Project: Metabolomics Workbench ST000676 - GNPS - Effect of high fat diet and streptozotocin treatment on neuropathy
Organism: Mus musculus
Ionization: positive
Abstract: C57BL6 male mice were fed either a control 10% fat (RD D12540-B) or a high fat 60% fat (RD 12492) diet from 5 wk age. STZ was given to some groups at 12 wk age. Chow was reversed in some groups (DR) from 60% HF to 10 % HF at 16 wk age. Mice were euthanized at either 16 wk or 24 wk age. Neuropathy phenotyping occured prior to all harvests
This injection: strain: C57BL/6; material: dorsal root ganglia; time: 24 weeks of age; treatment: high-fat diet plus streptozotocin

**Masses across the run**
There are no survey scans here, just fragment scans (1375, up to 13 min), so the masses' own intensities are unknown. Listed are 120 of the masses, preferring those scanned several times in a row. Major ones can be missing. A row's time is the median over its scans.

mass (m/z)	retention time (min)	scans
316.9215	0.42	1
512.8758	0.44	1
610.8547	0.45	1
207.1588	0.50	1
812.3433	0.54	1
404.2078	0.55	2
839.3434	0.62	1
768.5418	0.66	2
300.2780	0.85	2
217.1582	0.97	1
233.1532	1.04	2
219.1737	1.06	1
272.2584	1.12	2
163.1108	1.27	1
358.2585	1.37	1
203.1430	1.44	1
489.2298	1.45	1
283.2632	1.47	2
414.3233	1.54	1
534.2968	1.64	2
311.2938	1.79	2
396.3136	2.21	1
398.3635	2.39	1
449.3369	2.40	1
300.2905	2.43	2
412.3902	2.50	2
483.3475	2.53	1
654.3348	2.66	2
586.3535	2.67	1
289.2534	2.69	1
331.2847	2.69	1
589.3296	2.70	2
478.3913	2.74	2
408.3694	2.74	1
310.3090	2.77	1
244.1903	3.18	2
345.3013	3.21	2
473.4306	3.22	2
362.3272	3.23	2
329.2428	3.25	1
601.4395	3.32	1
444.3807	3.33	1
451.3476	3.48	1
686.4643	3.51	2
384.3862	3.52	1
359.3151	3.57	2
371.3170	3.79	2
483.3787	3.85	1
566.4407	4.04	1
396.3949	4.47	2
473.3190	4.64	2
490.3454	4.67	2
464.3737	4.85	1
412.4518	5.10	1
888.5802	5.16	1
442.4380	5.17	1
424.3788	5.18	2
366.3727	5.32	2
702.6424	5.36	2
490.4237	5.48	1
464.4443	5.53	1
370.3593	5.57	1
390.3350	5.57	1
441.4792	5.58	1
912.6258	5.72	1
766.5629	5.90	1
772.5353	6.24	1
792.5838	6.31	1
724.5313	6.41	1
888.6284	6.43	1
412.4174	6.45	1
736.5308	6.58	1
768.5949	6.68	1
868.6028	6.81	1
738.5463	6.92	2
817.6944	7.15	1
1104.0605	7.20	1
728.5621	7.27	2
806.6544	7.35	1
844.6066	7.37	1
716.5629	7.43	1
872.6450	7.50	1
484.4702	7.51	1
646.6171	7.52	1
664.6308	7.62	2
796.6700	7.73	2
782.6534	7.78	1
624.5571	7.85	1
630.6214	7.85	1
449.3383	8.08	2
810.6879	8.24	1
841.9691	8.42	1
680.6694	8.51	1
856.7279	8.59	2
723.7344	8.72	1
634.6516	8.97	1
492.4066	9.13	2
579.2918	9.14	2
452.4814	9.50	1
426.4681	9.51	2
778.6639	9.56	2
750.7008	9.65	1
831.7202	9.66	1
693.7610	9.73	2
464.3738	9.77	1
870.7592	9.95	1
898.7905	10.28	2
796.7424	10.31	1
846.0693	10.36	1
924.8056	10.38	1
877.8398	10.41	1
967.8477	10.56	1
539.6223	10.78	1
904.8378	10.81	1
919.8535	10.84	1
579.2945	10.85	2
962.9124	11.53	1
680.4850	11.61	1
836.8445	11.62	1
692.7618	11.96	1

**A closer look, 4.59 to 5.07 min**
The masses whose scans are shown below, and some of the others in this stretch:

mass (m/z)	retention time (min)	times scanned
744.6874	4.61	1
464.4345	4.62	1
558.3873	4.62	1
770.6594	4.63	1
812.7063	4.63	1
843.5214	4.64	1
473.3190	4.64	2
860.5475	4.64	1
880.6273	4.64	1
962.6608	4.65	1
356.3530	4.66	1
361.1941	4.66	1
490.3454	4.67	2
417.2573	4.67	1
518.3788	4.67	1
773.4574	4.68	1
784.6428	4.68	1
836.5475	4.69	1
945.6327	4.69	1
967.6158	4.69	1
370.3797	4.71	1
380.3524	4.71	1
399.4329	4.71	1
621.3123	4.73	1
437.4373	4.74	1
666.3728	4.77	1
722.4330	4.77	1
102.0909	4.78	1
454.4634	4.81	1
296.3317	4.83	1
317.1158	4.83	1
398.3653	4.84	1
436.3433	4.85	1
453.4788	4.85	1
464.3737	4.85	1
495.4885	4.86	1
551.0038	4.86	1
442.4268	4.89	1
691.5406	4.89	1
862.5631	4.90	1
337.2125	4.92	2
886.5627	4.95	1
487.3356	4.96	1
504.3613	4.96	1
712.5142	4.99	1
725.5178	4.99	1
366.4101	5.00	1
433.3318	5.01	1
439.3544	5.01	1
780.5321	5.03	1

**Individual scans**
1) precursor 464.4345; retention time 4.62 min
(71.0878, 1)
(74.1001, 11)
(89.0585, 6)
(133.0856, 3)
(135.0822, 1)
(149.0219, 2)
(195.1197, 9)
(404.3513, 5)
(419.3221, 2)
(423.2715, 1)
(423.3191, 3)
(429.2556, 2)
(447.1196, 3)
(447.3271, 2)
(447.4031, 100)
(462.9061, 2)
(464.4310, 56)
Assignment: Likely formula C26H54O5 ([M+NH4]+, ion C26H58NO5+). A better scan would help confirm this.
Possible structures for C26H54O5 [M+NH4]+ (probability):
  2-[2-[2-(2-octadecoxyethoxy)ethoxy]ethoxy]ethanol, CCCCCCCCCCCCCCCCCCOCCOCCOCCOCCO (44%)
  2-[2-(2-methoxy-3-octadecoxypropoxy)ethoxy]ethanol, CCCCCCCCCCCCCCCCCCOCC(COCCOCCO)OC (4%)
  none of these (52%)
Peak assignments:
  447.4031: C26H55O5+ (loss of NH3)
  464.4310: C26H58NO5+ (precursor)

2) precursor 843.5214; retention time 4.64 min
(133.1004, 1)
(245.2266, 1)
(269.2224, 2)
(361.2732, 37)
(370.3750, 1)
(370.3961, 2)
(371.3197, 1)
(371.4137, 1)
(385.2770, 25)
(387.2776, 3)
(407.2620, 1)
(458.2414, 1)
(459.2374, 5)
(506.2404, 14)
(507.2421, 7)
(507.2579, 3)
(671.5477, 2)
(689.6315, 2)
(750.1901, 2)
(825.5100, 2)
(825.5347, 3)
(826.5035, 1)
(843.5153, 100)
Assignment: Tentative composition C48H76O10P+.
Peak assignments:
  361.2732: C23H37O3+
  506.2404: C27H39O7P+•
  825.5100: C48H74O9P+ (loss of H2O)
  843.5153: C48H76O10P+ (precursor)

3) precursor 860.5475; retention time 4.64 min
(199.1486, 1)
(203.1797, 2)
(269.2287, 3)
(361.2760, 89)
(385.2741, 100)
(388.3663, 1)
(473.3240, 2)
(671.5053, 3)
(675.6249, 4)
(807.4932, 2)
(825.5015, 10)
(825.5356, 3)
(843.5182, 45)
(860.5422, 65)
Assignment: The ion is C48H79NO10P+.
Peak assignments:
  825.5015: C48H74O9P+ (loss of H2O + NH3)
  843.5182: C48H76O10P+ (loss of NH3)
  860.5422: C48H79NO10P+ (precursor)

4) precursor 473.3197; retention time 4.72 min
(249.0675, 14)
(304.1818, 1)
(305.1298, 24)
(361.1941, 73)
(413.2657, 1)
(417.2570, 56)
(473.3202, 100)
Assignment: Tentative composition C29H46O3P+.
Peak assignments:
  249.0675: C13H14O3P+
  305.1298: C17H22O3P+
  361.1941: C21H30O3P+
  417.2570: C25H38O3P+ (loss of C4H8)
  473.3202: C29H46O3P+ (precursor)

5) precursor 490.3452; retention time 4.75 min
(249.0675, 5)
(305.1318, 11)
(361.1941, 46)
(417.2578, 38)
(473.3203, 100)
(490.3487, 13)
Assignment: Tentative composition C29H49NO3P+.
Peak assignments:
  249.0675: C13H14O3P+
  305.1318: C17H22O3P+
  361.1941: C21H30O3P+
  417.2578: C25H38O3P+ (loss of C4H11N)
  473.3203: C29H46O3P+ (loss of NH3)
  490.3487: C29H49NO3P+ (precursor)

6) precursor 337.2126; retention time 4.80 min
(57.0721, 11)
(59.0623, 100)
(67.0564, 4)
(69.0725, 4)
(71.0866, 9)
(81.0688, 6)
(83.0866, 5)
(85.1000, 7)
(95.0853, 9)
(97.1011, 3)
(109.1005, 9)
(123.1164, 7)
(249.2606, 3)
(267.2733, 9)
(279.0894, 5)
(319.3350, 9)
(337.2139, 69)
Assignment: Low-mass fragments fit 123.1164 C9H15+, 95.0853 C7H11+, 85.1000 C6H13+, 83.0866 C6H11+, 71.0866 C5H11+. No formula scored well. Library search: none.

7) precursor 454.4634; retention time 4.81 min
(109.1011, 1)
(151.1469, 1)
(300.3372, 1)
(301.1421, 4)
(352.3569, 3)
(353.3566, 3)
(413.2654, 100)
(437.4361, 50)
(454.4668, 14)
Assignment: Tentative composition C29H60NO2+. Much of the strong signal is not assigned to this ion.

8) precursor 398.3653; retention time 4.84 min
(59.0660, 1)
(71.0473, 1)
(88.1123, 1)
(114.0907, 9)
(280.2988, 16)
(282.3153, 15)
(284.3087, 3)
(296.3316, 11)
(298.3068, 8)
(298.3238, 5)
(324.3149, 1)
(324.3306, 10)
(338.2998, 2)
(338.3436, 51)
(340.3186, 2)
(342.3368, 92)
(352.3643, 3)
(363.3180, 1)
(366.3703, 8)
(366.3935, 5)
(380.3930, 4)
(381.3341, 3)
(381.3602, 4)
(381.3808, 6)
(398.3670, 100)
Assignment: Losses from the precursor: C2H4O2 to 338.3436. Candidate ion formulas, none certain: C24H48NO3+ 0.84. If right, neutral C24H47NO3, [M+H]+. Assuming C24H48NO3+: fragment formulas: 342.3368 C21H44NO2+, 338.3436 C22H44NO+, 296.3316 C20H42N+, 282.3153 C19H40N+, 280.2988 C19H38N+, 114.0907 C6H12NO+. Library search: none.

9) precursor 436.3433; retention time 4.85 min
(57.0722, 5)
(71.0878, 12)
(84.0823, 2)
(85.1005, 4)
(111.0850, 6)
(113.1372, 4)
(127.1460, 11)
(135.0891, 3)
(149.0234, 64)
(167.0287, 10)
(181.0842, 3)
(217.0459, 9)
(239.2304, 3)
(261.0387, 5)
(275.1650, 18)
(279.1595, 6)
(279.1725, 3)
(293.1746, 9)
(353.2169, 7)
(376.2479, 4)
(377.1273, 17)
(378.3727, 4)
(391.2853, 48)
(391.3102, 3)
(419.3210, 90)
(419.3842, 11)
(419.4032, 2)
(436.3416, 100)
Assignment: The ion is C26H46NO4+. A better scan would help confirm this.

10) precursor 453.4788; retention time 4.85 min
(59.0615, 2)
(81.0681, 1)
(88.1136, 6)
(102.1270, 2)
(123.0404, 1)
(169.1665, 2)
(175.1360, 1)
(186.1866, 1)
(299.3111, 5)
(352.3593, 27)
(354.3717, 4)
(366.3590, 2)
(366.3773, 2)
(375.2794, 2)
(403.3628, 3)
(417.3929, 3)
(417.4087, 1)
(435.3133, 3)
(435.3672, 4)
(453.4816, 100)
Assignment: Low-mass fragments fit 102.1270 C6H16N+, 59.0615 C2H7N2+. Candidate ion formulas, none certain: C29H61N2O+ 0.14. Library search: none.

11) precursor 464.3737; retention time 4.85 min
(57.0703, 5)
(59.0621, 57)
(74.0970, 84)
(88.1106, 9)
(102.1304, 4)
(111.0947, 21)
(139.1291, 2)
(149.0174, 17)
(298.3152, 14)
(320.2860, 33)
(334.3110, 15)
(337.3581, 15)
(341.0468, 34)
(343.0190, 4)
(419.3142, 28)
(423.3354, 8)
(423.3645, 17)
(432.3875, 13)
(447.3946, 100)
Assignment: Losses from the precursor: C2H7N to 419.3142. Low-mass fragments fit 74.0970 C4H12N+. No formula scored well. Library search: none.

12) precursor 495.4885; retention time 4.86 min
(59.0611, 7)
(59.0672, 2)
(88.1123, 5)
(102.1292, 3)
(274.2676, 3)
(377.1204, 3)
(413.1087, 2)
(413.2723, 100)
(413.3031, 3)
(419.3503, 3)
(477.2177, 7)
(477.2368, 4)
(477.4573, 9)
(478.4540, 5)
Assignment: Tentative composition C31H63N2O2+. This ion alone may not settle the call.

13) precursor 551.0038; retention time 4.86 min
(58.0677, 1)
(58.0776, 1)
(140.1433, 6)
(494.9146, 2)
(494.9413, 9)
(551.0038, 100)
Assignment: Losses from the precursor: C4H8 to 494.9413. Low-mass fragments fit 140.1433 C9H18N+. No formula scored well. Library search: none.

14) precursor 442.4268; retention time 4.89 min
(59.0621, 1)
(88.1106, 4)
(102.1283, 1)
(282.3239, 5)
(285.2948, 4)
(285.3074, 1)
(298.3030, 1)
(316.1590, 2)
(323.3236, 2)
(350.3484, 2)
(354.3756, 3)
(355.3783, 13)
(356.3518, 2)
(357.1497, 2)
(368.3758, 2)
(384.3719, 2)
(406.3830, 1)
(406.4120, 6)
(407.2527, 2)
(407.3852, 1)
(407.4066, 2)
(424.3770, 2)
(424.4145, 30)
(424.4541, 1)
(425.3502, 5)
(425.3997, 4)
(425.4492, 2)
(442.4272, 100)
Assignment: The ion is C27H56NO3+.
Peak assignments:
  354.3756: C23H48NO+ (loss of C4H8O2)
  356.3518: C22H46NO2+ (loss of C5H10O)
  424.4145: C27H54NO2+ (loss of H2O)
  425.3997: C27H53O3+ (loss of NH3)
  442.4272: C27H56NO3+ (precursor)

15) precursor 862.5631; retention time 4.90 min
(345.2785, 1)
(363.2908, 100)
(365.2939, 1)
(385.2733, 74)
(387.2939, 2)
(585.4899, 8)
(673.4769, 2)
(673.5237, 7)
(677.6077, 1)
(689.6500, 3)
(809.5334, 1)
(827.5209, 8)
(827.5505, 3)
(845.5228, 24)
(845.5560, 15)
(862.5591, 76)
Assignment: Tentative composition C48H81NO10P+.
Peak assignments:
  363.2908: C23H39O3+
  585.4899: C38H65O4+
  827.5209: C48H76O9P+ (loss of H2O + NH3)
  845.5560: C48H80NO9P+•
  862.5591: C48H81NO10P+ (precursor)

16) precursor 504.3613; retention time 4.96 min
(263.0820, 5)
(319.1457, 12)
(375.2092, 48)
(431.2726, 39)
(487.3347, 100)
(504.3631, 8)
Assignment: The ion is C30H51NO3P+. This ion alone may not settle the call.
Peak assignments:
  263.0820: C14H16O3P+
  319.1457: C18H24O3P+
  375.2092: C22H32O3P+
  431.2726: C26H40O3P+ (loss of C4H11N)
  487.3347: C30H48O3P+ (loss of NH3)
  504.3631: C30H51NO3P+ (precursor)

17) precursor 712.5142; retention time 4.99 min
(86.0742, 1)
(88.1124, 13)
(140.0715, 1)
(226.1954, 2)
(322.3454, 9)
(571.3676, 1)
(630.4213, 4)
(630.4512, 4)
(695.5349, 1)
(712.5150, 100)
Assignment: Low-mass fragments fit 140.0715 C7H10NO2+, 88.1124 C5H14N+. No formula scored well. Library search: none.

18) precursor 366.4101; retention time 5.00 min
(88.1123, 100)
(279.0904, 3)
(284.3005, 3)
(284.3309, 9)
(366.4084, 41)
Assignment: Tentative composition C25H52N+.
Peak assignments:
  88.1123: C5H14N+
  284.3309: C19H42N+ (loss of C6H10)
  366.4084: C25H52N+ (precursor)

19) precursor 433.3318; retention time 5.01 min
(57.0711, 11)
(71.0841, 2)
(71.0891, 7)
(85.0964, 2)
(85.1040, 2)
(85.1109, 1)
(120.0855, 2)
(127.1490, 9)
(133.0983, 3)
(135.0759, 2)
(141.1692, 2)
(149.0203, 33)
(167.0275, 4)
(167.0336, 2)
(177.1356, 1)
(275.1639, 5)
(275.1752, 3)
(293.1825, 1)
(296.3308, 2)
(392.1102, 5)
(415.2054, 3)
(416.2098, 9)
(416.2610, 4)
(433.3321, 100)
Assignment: The ion is C27H45O4+. A better scan would help confirm this.

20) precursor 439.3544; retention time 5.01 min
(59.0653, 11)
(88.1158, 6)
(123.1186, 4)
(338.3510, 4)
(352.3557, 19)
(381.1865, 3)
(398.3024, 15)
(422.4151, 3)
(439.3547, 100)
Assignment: Tentative composition C28H48NaO2+. This ion alone may not settle the call.

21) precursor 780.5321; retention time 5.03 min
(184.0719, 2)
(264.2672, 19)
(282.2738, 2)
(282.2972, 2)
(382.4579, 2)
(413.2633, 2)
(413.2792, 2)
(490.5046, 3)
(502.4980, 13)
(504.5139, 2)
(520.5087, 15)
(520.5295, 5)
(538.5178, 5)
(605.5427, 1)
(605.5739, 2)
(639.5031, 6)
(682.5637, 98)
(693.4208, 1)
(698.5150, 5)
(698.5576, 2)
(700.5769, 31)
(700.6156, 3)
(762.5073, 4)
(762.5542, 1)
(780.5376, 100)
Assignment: No formula scored well. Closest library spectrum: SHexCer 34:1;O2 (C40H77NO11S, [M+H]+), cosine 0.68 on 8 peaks; too weak to name it.

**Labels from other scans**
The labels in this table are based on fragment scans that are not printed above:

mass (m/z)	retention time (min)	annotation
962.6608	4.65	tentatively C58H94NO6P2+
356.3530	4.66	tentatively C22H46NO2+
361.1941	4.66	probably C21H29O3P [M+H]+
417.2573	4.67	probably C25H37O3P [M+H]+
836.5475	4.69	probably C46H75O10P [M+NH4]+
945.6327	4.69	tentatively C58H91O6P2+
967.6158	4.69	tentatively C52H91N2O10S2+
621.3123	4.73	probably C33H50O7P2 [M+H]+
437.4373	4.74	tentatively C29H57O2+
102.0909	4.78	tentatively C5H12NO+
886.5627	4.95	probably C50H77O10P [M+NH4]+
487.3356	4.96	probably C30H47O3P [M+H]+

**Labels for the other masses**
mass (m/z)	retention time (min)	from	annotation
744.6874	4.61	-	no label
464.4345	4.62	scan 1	probably C26H54O5 [M+NH4]+
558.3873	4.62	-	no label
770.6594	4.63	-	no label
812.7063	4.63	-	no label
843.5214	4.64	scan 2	tentatively C48H76O10P+
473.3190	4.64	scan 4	tentatively C29H46O3P+
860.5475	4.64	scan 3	C48H79NO10P+
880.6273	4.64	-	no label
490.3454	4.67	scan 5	tentatively C29H49NO3P+
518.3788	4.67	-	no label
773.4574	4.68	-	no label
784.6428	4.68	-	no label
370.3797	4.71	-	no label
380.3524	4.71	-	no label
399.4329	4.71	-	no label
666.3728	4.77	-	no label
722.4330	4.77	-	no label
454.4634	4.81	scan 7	tentatively C29H60NO2+ (the spectrum may be mixed)
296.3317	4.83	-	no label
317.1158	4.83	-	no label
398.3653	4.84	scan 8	no label
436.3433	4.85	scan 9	probably C26H46NO4+
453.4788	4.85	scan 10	no label
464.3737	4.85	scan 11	no label
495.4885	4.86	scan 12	tentatively C31H63N2O2+
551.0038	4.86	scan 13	no label
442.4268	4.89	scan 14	C27H56NO3+
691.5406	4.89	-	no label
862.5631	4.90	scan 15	tentatively C48H81NO10P+
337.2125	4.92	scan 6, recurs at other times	no label (perhaps background, or a peak's tail)
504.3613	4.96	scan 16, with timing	probably [M+NH4]+ of the molecule that gives 487.3356 (C30H47O3P)
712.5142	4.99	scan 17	no label
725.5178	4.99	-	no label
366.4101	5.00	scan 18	tentatively C25H52N+
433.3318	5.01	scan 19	probably C27H45O4+
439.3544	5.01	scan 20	tentatively C28H48NaO2+
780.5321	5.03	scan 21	no label

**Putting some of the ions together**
- At 4.96 min, 2 masses probably come from one molecule, C30H47O3P: 487.3356 [M+H]+ and 504.3613 [M+NH4]+.